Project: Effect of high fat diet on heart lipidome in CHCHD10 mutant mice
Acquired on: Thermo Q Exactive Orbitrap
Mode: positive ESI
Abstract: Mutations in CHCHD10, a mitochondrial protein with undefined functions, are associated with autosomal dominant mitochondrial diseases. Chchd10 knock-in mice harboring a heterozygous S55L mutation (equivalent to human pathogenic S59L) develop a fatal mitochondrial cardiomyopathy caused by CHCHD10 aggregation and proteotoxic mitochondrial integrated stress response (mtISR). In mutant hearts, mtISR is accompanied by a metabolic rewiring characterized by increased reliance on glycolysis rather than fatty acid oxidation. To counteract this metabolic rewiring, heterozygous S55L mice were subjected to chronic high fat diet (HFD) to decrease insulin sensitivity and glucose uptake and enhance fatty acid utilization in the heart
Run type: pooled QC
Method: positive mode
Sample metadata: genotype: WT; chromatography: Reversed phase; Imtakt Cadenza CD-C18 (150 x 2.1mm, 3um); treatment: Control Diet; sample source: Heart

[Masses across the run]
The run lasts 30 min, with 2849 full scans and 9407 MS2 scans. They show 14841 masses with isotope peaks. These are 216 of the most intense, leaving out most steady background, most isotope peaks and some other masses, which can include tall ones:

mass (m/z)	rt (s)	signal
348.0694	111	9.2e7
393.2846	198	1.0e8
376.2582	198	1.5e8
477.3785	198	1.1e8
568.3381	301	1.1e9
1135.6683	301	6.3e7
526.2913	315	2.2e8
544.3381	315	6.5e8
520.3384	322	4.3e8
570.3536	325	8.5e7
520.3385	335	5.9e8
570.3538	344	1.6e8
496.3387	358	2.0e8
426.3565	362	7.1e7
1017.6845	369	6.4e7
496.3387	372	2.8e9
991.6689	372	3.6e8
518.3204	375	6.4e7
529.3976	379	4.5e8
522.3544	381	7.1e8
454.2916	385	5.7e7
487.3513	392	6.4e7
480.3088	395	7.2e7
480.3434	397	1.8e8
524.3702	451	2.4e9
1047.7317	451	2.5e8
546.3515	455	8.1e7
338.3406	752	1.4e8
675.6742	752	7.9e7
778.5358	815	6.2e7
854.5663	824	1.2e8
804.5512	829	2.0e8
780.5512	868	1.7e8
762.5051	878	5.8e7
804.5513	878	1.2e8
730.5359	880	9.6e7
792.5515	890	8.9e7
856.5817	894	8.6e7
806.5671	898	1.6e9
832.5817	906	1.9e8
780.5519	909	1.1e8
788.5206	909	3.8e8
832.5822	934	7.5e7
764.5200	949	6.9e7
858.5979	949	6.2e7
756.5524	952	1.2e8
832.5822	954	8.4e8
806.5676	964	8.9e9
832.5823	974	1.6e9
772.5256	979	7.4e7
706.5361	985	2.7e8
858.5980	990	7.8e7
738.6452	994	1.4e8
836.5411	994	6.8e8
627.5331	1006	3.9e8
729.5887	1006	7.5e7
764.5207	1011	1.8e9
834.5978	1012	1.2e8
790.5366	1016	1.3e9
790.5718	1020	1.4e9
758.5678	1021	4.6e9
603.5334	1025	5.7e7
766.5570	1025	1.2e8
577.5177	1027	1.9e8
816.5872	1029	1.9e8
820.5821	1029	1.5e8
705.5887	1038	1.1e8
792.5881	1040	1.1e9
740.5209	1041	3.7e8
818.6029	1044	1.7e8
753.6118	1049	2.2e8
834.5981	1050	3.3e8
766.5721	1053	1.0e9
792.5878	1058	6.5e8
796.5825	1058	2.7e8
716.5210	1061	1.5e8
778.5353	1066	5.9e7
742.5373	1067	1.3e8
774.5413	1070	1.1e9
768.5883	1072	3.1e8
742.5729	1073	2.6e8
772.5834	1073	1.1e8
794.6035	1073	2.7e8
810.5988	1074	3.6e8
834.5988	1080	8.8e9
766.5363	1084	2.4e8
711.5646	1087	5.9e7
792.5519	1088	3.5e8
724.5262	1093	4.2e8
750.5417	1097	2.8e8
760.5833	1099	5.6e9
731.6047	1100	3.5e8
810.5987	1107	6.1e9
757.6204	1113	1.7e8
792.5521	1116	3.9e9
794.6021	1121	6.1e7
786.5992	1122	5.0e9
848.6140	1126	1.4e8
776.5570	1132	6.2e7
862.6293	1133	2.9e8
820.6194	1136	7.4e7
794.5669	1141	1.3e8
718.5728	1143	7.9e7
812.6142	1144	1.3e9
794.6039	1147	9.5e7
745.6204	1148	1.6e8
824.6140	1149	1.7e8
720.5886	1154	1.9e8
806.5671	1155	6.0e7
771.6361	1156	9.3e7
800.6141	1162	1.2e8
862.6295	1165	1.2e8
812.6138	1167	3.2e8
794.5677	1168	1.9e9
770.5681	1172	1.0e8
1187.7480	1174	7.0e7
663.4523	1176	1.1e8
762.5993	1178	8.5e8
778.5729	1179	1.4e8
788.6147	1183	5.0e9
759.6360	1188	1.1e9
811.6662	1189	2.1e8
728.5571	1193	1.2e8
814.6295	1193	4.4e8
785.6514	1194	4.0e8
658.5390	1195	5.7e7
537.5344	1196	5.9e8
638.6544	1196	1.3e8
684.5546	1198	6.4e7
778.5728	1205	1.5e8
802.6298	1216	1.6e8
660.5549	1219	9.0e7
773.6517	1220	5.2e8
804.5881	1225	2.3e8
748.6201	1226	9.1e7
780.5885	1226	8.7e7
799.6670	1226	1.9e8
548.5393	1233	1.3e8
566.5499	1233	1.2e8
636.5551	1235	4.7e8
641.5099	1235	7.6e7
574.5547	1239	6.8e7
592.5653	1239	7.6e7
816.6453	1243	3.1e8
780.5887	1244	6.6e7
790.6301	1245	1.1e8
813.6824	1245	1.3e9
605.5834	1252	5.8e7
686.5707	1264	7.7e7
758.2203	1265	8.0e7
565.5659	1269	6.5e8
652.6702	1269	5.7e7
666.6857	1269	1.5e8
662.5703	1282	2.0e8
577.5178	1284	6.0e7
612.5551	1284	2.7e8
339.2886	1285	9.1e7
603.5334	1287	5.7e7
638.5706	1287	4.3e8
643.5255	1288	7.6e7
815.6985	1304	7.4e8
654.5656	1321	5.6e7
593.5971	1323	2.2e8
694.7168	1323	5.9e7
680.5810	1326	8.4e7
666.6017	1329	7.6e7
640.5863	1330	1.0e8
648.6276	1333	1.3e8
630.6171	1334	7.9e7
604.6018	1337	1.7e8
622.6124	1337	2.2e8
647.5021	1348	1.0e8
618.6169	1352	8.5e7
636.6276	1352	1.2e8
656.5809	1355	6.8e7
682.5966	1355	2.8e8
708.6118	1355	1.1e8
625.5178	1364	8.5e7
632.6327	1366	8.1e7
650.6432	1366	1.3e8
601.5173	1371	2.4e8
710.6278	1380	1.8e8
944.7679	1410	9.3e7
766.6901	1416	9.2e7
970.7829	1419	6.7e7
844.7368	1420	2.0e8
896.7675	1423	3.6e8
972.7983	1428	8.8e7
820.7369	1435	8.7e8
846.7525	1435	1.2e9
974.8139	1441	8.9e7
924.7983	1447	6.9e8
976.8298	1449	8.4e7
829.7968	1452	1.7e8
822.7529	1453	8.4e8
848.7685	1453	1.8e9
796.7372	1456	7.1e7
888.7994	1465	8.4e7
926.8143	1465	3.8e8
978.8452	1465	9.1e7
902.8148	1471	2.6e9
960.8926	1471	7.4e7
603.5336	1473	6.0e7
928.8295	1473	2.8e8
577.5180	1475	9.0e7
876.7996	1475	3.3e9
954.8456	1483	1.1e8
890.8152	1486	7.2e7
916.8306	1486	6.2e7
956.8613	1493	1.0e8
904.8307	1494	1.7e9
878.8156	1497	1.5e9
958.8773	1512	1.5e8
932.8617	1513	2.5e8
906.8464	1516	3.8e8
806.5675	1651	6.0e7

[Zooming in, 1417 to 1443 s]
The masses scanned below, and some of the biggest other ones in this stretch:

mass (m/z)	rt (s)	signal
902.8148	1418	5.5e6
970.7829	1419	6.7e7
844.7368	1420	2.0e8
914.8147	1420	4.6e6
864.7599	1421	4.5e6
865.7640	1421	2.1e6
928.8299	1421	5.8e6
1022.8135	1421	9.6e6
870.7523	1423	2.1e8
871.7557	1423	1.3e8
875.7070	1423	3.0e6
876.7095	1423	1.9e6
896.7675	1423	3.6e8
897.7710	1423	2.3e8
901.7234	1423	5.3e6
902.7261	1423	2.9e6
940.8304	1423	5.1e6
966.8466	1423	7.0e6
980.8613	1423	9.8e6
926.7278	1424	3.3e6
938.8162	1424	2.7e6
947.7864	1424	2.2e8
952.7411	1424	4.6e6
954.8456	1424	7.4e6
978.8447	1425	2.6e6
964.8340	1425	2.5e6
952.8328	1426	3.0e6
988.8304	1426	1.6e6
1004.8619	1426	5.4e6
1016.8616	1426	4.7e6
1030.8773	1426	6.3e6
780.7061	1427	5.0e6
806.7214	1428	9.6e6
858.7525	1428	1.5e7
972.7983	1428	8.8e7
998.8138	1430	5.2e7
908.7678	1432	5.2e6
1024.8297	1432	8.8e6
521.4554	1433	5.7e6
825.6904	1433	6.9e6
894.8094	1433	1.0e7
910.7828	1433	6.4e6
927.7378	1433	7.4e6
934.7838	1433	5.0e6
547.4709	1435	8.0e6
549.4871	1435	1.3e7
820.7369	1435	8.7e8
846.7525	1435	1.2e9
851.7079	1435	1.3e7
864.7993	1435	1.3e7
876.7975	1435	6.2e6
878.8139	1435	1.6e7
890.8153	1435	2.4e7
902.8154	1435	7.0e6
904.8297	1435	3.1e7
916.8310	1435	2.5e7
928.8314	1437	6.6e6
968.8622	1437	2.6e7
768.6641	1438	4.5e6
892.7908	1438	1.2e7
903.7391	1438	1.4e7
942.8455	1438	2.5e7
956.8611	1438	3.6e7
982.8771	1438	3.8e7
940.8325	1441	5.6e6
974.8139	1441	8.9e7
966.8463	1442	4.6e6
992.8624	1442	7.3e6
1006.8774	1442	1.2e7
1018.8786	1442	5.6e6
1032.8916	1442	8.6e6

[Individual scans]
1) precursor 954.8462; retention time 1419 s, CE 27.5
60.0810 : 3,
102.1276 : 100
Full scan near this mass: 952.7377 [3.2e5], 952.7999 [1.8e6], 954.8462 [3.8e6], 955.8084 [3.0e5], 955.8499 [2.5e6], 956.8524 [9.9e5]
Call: Best ion formula, uncertain: C61H112NO6+. A better scan would help confirm this. Estimated probability 0.75.

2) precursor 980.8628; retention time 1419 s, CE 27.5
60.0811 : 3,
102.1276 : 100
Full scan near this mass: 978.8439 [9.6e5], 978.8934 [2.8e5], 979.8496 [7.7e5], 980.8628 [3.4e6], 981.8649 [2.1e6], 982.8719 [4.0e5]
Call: Best ion formula, uncertain: C63H114NO6+. Estimated probability 0.72.

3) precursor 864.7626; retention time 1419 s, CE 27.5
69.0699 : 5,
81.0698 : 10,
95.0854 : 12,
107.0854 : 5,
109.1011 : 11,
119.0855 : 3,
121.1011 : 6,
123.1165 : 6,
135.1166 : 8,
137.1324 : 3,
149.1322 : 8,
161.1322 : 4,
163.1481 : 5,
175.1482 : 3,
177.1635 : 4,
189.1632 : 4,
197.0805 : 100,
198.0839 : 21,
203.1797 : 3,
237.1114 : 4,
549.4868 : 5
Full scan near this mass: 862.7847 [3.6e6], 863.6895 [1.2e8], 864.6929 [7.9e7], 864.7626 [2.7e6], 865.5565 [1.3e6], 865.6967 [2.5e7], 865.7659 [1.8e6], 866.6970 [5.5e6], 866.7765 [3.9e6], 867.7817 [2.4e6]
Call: C53H102NO7+; most likely C53H98O7 as [M+NH4]+. No structure assigned. Estimated probability 0.85. Likely class: Glycerolipids. A better scan would help confirm this. The spectrum may be mixed.
Assigned peaks:
549.4868 C35H65O4+
237.1114 C13H17O4+
197.0805 C10H13O4+
177.1635 C13H21+
163.1481 C12H19+
149.1322 C11H17+
135.1166 C10H15+
123.1165 C9H15+
121.1011 C9H13+
109.1011 C8H13+
107.0854 C8H11+
95.0854 C7H11+
81.0698 C6H9+
69.0699 C5H9+

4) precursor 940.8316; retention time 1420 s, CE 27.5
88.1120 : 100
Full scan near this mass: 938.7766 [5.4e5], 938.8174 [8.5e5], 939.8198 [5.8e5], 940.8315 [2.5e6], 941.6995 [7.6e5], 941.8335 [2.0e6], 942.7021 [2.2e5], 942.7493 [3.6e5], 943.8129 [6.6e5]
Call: Best ion formula, uncertain: C60H110NO6+. Estimated probability 0.86.

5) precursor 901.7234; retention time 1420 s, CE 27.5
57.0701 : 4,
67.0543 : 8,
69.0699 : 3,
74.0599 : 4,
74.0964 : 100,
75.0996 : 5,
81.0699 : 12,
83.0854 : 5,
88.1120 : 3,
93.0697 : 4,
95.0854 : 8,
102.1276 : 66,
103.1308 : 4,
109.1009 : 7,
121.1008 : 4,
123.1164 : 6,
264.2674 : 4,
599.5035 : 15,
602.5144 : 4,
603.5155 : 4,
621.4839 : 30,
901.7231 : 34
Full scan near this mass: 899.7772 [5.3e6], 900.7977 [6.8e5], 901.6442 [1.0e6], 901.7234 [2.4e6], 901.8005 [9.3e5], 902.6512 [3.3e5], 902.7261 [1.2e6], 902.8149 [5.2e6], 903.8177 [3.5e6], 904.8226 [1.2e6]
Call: Best ion formula, uncertain: C57H98NaO6+. Some main peaks are unassigned, so the spectrum may be mixed.

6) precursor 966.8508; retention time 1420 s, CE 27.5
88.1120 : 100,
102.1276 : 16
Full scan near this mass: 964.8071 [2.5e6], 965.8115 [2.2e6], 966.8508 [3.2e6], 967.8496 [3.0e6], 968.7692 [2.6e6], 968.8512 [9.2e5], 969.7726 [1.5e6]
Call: Best ion formula, uncertain: C62H112NO6+. Estimated probability 0.83.

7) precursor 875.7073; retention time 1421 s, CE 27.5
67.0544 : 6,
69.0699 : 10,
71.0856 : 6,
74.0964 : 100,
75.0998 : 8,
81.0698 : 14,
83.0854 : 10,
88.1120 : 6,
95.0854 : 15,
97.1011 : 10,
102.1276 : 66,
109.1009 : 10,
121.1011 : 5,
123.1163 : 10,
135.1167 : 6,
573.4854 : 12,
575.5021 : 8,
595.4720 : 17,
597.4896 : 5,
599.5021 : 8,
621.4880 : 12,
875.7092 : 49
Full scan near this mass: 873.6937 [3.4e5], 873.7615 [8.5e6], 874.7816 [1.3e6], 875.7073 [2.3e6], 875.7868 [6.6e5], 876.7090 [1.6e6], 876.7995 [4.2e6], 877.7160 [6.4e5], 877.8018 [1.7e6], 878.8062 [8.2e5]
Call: Low-mass fragments fit 135.1167 C10H15+, 123.1163 C9H15+, 121.1011 C9H13+, 109.1009 C8H13+, 102.1276 C6H16N+, 97.1011 C7H13+, 95.0854 C7H11+, 88.1120 C5H14N+, 83.0854 C6H11+, 81.0698 C6H9+, 74.0964 C4H12N+, 71.0856 C5H11+, 69.0699 C5H9+, 67.0544 C5H7+.

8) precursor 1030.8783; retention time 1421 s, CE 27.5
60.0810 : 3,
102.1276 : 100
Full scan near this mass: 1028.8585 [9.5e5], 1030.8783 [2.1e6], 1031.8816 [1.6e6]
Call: Best ion formula, uncertain: C67H116NO6+. Estimated probability 0.72.

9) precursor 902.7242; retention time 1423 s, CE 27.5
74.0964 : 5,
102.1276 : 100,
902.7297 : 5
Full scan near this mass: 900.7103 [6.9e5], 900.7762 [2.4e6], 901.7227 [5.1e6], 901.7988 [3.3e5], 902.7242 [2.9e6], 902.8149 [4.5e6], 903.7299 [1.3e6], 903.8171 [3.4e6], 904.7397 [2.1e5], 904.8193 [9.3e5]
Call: Best ion formula, uncertain: C57H98NaO6+. The selected precursor is its M+1 isotope peak. The spectrum may be mixed.

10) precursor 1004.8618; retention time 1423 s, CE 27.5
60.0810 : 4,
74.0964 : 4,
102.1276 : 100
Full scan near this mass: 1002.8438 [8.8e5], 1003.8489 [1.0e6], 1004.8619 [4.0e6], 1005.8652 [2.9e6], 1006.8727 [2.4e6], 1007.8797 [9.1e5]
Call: Best ion formula, uncertain: C65H114NO6+. Estimated probability 0.77.
Assigned peaks:
102.1276 C6H16N+
74.0964 C4H12N+

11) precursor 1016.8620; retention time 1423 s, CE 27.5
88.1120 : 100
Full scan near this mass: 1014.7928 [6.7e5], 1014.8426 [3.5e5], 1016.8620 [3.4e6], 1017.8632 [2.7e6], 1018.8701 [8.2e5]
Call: Best ion formula, uncertain: C66H114NO6+. Estimated probability 0.51.

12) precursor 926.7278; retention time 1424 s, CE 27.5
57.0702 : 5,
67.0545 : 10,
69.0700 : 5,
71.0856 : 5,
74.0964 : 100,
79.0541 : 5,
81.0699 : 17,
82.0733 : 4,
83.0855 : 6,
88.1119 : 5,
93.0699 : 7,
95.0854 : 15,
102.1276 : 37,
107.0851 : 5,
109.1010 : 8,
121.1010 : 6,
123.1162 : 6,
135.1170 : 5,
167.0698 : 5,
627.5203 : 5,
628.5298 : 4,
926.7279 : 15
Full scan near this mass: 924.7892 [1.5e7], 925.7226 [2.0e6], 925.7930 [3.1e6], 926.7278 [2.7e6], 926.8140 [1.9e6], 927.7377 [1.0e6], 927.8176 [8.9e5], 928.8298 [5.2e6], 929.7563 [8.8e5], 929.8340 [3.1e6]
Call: Ion formula C59H98NaO6+; adduct and structure open. The selected precursor is its M+1 isotope peak.

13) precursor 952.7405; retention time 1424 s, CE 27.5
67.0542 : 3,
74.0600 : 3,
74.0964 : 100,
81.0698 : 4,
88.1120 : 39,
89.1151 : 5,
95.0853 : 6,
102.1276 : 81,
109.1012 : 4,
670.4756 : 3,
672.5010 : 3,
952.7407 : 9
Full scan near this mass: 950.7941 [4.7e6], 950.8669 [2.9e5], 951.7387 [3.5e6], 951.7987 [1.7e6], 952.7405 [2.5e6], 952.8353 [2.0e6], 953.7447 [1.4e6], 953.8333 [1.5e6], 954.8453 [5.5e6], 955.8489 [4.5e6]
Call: Low-mass fragments fit 102.1276 C6H16N+, 95.0853 C7H11+, 88.1120 C5H14N+, 74.0964 C4H12N+.

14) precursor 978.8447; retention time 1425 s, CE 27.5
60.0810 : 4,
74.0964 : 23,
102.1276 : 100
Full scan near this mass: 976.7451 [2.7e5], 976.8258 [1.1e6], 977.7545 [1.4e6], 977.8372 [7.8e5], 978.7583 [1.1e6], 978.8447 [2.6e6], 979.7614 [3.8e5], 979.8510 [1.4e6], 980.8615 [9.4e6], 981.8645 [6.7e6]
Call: Best ion formula, uncertain: C63H112NO6+. Estimated probability 0.84.

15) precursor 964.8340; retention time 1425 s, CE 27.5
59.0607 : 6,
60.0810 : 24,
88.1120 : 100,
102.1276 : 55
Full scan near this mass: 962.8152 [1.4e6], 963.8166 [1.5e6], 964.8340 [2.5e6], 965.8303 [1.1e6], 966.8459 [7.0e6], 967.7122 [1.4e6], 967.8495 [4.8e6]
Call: Best ion formula, uncertain: C62H110NO6+. A better scan would help confirm this. Estimated probability 0.70.

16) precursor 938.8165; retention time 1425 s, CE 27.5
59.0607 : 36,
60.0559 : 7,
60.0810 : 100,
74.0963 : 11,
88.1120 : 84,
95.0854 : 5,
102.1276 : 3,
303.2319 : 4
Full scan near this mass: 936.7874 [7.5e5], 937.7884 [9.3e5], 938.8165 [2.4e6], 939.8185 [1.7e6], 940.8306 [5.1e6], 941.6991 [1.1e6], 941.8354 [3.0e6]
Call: Low-mass fragments fit 88.1120 C5H14N+, 74.0963 C4H12N+, 60.0810 C3H10N+, 59.0607 C2H7N2+.

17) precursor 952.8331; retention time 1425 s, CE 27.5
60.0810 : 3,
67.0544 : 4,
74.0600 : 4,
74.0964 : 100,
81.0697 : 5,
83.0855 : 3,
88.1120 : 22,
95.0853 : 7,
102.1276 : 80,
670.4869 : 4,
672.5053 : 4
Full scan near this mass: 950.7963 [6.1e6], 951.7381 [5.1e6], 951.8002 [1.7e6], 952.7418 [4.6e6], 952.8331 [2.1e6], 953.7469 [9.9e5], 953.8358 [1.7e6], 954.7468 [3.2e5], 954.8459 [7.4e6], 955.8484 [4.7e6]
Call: Low-mass fragments fit 102.1276 C6H16N+, 95.0853 C7H11+, 88.1120 C5H14N+, 81.0697 C6H9+, 74.0964 C4H12N+. The spectrum may be mixed.

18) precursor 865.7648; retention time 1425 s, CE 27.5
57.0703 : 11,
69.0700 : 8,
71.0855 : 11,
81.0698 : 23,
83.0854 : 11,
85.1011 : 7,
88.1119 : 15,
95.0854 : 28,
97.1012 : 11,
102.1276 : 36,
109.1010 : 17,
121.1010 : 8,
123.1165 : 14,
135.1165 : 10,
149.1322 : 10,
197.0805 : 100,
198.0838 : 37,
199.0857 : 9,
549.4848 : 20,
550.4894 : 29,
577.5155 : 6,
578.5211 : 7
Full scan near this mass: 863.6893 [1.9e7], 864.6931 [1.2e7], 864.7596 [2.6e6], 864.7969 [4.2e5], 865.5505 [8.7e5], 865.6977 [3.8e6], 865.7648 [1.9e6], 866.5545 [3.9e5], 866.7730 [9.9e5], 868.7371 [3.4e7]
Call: Low-mass fragments fit 149.1322 C11H17+, 135.1165 C10H15+, 123.1165 C9H15+, 121.1010 C9H13+, 109.1010 C8H13+, 102.1276 C6H16N+, 97.1012 C7H13+, 95.0854 C7H11+, 88.1119 C5H14N+, 85.1011 C6H13+, 83.0854 C6H11+, 81.0698 C6H9+, 71.0855 C5H11+, 69.0700 C5H9+, 57.0703 C4H9+. The spectrum may be mixed.

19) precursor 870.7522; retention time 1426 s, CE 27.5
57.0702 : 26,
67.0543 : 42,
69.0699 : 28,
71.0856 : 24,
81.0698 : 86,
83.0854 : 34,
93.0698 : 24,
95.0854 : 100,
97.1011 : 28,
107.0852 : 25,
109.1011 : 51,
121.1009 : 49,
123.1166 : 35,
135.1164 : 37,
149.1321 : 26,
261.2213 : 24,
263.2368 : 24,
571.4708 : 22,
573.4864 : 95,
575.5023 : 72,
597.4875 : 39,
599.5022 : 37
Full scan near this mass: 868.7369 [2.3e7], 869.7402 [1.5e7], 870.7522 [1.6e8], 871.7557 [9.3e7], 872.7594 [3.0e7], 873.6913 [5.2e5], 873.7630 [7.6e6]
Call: Level 3: TG 52:5 | C55H96O6 | [M+NH4]+.
Assigned peaks:
599.5022 C39H67O4+
597.4875 C39H65O4+
575.5023 C37H67O4+
573.4864 C37H65O4+
571.4708 C37H63O4+
263.2368 C18H31O+
261.2213 C18H29O+
149.1321 C11H17+
135.1164 C10H15+
123.1166 C9H15+
121.1009 C9H13+
109.1011 C8H13+
107.0852 C8H11+
97.1011 C7H13+
95.0854 C7H11+
93.0698 C7H9+
83.0854 C6H11+
81.0698 C6H9+
71.0856 C5H11+
69.0699 C5H9+
67.0543 C5H7+
57.0702 C4H9+

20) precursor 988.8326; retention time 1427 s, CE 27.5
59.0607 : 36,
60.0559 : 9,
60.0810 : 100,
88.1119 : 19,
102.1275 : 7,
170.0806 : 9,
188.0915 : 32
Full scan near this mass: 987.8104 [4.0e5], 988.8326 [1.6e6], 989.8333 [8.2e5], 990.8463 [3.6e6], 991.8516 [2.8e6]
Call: Low-mass fragments fit 170.0806 C8H12NO3+, 102.1275 C6H16N+, 88.1119 C5H14N+, 60.0810 C3H10N+, 59.0607 C2H7N2+.

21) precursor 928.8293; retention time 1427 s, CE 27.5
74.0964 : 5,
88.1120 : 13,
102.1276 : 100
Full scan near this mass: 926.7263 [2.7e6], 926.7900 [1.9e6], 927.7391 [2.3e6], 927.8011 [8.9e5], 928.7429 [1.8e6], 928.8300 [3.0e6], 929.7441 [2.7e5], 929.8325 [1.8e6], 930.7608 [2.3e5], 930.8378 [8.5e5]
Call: Best ion formula, uncertain: C59H110NO6+. A better scan would help confirm this. Estimated probability 0.80.

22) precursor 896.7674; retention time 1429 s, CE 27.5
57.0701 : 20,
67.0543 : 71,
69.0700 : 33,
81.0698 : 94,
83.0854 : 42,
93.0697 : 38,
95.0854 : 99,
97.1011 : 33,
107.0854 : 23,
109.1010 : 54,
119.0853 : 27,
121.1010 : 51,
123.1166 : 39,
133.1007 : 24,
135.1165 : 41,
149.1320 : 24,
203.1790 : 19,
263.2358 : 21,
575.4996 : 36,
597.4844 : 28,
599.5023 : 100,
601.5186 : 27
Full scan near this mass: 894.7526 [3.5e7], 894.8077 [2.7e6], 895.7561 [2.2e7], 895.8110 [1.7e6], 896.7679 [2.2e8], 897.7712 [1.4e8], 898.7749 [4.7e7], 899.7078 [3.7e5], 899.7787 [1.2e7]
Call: [M+NH4]+ of TG 54:6, C57H98O6 (rule-based lipid annotation).
Assigned peaks:
601.5186 C39H69O4+
599.5023 C39H67O4+
263.2358 C18H31O+
203.1790 C15H23+
149.1320 C11H17+
135.1165 C10H15+
133.1007 C10H13+
123.1166 C9H15+
121.1010 C9H13+
119.0853 C9H11+
109.1010 C8H13+
107.0854 C8H11+
97.1011 C7H13+
95.0854 C7H11+
93.0697 C7H9+
83.0854 C6H11+
81.0698 C6H9+
69.0700 C5H9+
67.0543 C5H7+
57.0701 C4H9+

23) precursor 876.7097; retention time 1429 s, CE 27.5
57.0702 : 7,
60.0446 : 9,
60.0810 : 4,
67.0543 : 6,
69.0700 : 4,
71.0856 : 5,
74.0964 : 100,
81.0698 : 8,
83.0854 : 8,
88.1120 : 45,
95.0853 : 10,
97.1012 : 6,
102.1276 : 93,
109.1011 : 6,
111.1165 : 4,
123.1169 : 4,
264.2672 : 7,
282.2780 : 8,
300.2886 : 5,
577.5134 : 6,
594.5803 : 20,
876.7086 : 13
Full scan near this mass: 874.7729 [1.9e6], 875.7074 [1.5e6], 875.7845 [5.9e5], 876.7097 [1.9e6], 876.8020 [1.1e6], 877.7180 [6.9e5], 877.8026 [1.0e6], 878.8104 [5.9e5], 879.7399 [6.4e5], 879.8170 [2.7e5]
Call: Low-mass fragments fit 109.1011 C8H13+, 102.1276 C6H16N+, 97.1012 C7H13+, 95.0853 C7H11+, 88.1120 C5H14N+, 83.0854 C6H11+, 81.0698 C6H9+, 74.0964 C4H12N+, 67.0543 C5H7+, 60.0446 C2H6NO+, 57.0702 C4H9+.

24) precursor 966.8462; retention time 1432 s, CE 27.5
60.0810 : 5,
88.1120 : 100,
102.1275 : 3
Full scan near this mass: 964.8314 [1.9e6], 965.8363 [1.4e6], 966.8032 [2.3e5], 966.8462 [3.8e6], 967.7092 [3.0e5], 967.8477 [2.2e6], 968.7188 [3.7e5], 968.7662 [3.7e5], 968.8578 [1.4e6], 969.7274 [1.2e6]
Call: Best ion formula, uncertain: C62H112NO6+. A better scan would help confirm this. Estimated probability 0.82.

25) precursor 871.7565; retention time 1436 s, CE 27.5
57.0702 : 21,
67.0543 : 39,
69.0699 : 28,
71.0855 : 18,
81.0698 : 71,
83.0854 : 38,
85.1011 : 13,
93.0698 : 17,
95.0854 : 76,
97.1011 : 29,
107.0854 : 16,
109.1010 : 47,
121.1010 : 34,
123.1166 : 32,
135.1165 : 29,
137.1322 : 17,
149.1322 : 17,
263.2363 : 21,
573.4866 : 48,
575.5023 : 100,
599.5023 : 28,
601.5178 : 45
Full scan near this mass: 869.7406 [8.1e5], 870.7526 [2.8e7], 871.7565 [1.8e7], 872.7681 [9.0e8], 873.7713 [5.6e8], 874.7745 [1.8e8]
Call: Best ion formula, uncertain: C55H100NO6+.

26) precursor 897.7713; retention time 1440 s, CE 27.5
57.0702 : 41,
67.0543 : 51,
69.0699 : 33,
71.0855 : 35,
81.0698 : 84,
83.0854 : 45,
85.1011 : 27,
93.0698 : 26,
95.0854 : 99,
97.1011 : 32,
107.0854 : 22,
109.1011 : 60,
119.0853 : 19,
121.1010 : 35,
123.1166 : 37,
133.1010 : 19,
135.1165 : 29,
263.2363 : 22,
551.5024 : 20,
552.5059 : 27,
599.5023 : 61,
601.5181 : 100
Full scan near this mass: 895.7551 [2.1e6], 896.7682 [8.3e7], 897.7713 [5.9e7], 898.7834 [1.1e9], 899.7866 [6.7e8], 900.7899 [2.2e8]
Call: Best ion formula, uncertain: C57H102NO6+.

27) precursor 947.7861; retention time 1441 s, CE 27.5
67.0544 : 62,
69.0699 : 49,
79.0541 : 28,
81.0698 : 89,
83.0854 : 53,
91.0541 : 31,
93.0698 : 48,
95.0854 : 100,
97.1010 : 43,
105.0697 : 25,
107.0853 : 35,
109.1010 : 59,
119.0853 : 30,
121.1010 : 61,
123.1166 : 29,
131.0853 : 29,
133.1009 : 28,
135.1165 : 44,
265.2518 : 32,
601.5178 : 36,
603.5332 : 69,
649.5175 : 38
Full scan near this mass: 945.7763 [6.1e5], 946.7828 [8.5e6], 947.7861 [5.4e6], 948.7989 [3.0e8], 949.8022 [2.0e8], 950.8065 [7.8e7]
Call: Best ion formula, uncertain: C61H104NO6+.

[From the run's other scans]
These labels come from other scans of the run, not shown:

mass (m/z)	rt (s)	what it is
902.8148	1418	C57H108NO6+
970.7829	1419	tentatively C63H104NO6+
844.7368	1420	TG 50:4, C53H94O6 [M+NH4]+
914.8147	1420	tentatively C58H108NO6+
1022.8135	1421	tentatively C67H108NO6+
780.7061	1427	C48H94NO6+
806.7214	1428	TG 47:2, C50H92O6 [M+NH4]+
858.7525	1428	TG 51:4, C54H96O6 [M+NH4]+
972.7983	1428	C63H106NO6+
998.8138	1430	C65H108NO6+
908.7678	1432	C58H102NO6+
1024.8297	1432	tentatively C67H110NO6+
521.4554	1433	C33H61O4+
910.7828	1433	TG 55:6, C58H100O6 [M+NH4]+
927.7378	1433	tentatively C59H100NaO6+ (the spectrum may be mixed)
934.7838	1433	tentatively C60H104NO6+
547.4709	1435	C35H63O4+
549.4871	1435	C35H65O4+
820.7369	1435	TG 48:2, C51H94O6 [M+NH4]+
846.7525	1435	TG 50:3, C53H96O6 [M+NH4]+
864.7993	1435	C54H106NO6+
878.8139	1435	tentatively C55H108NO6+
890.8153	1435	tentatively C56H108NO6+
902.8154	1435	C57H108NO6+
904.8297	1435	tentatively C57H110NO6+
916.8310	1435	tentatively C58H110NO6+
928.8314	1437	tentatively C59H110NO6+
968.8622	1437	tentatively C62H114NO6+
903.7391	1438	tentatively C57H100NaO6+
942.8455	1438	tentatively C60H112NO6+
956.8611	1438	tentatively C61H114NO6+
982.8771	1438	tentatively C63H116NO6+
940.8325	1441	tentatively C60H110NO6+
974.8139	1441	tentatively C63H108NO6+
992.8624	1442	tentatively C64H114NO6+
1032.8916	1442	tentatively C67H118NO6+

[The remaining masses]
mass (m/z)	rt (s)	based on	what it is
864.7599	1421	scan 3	probably C53H98O7 [M+NH4]+ (the spectrum may be mixed)
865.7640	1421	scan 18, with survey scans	probably an isotope peak of 864.7599
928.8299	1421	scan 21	tentatively C59H110NO6+
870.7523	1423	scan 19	TG 52:5, C55H96O6 [M+NH4]+
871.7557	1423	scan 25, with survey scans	probably an isotope peak of 870.7523
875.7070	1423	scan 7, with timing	probably [M+Na]+ of the molecule that gives 870.7523 (TG 52:5)
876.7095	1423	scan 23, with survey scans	probably an isotope peak of 875.7070
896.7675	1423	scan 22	TG 54:6, C57H98O6 [M+NH4]+
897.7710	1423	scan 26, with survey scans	probably an isotope peak of 896.7675
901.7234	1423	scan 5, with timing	probably [M+Na]+ of the molecule that gives 896.7675 (TG 54:6)
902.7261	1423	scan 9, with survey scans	probably an isotope peak of 901.7234
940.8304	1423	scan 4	tentatively C60H110NO6+
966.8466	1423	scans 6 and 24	tentatively C62H112NO6+
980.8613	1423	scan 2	tentatively C63H114NO6+
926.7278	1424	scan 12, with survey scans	probably an isotope peak of 925.7236
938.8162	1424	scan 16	unlabelled
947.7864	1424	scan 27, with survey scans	probably an isotope peak of 946.7830
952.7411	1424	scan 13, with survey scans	probably an isotope peak of 951.7385
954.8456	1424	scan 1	tentatively C61H112NO6+
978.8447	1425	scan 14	tentatively C63H112NO6+
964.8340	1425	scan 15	tentatively C62H110NO6+
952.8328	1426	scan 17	unlabelled
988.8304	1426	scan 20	unlabelled
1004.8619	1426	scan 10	tentatively C65H114NO6+
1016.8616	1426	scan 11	tentatively C66H114NO6+
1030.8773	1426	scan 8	tentatively C67H116NO6+
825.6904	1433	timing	probably [M+Na]+ of the molecule that gives 820.7369 (TG 48:2)
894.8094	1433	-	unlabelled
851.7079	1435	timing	probably [M+Na]+ of the molecule that gives 846.7525 (TG 50:3)
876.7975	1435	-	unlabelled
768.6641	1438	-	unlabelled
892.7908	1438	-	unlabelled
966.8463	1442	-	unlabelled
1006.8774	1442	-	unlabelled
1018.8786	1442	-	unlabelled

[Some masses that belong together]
- At 1423 s, 2 masses probably come from one molecule, TG 54:6 (C57H98O6): 896.7675 [M+NH4]+ and 901.7234 [M+Na]+.
- At 1423 s, 2 masses probably come from one molecule, TG 52:5 (C55H96O6): 870.7523 [M+NH4]+ and 875.7070 [M+Na]+.
- At 1435 s, 2 masses probably come from one molecule, TG 50:3 (C53H96O6): 846.7525 [M+NH4]+ and 851.7079 [M+Na]+.
- At 1435 s, 2 masses probably come from one molecule, TG 48:2 (C51H94O6): 820.7369 [M+NH4]+ and 825.6904 [M+Na]+.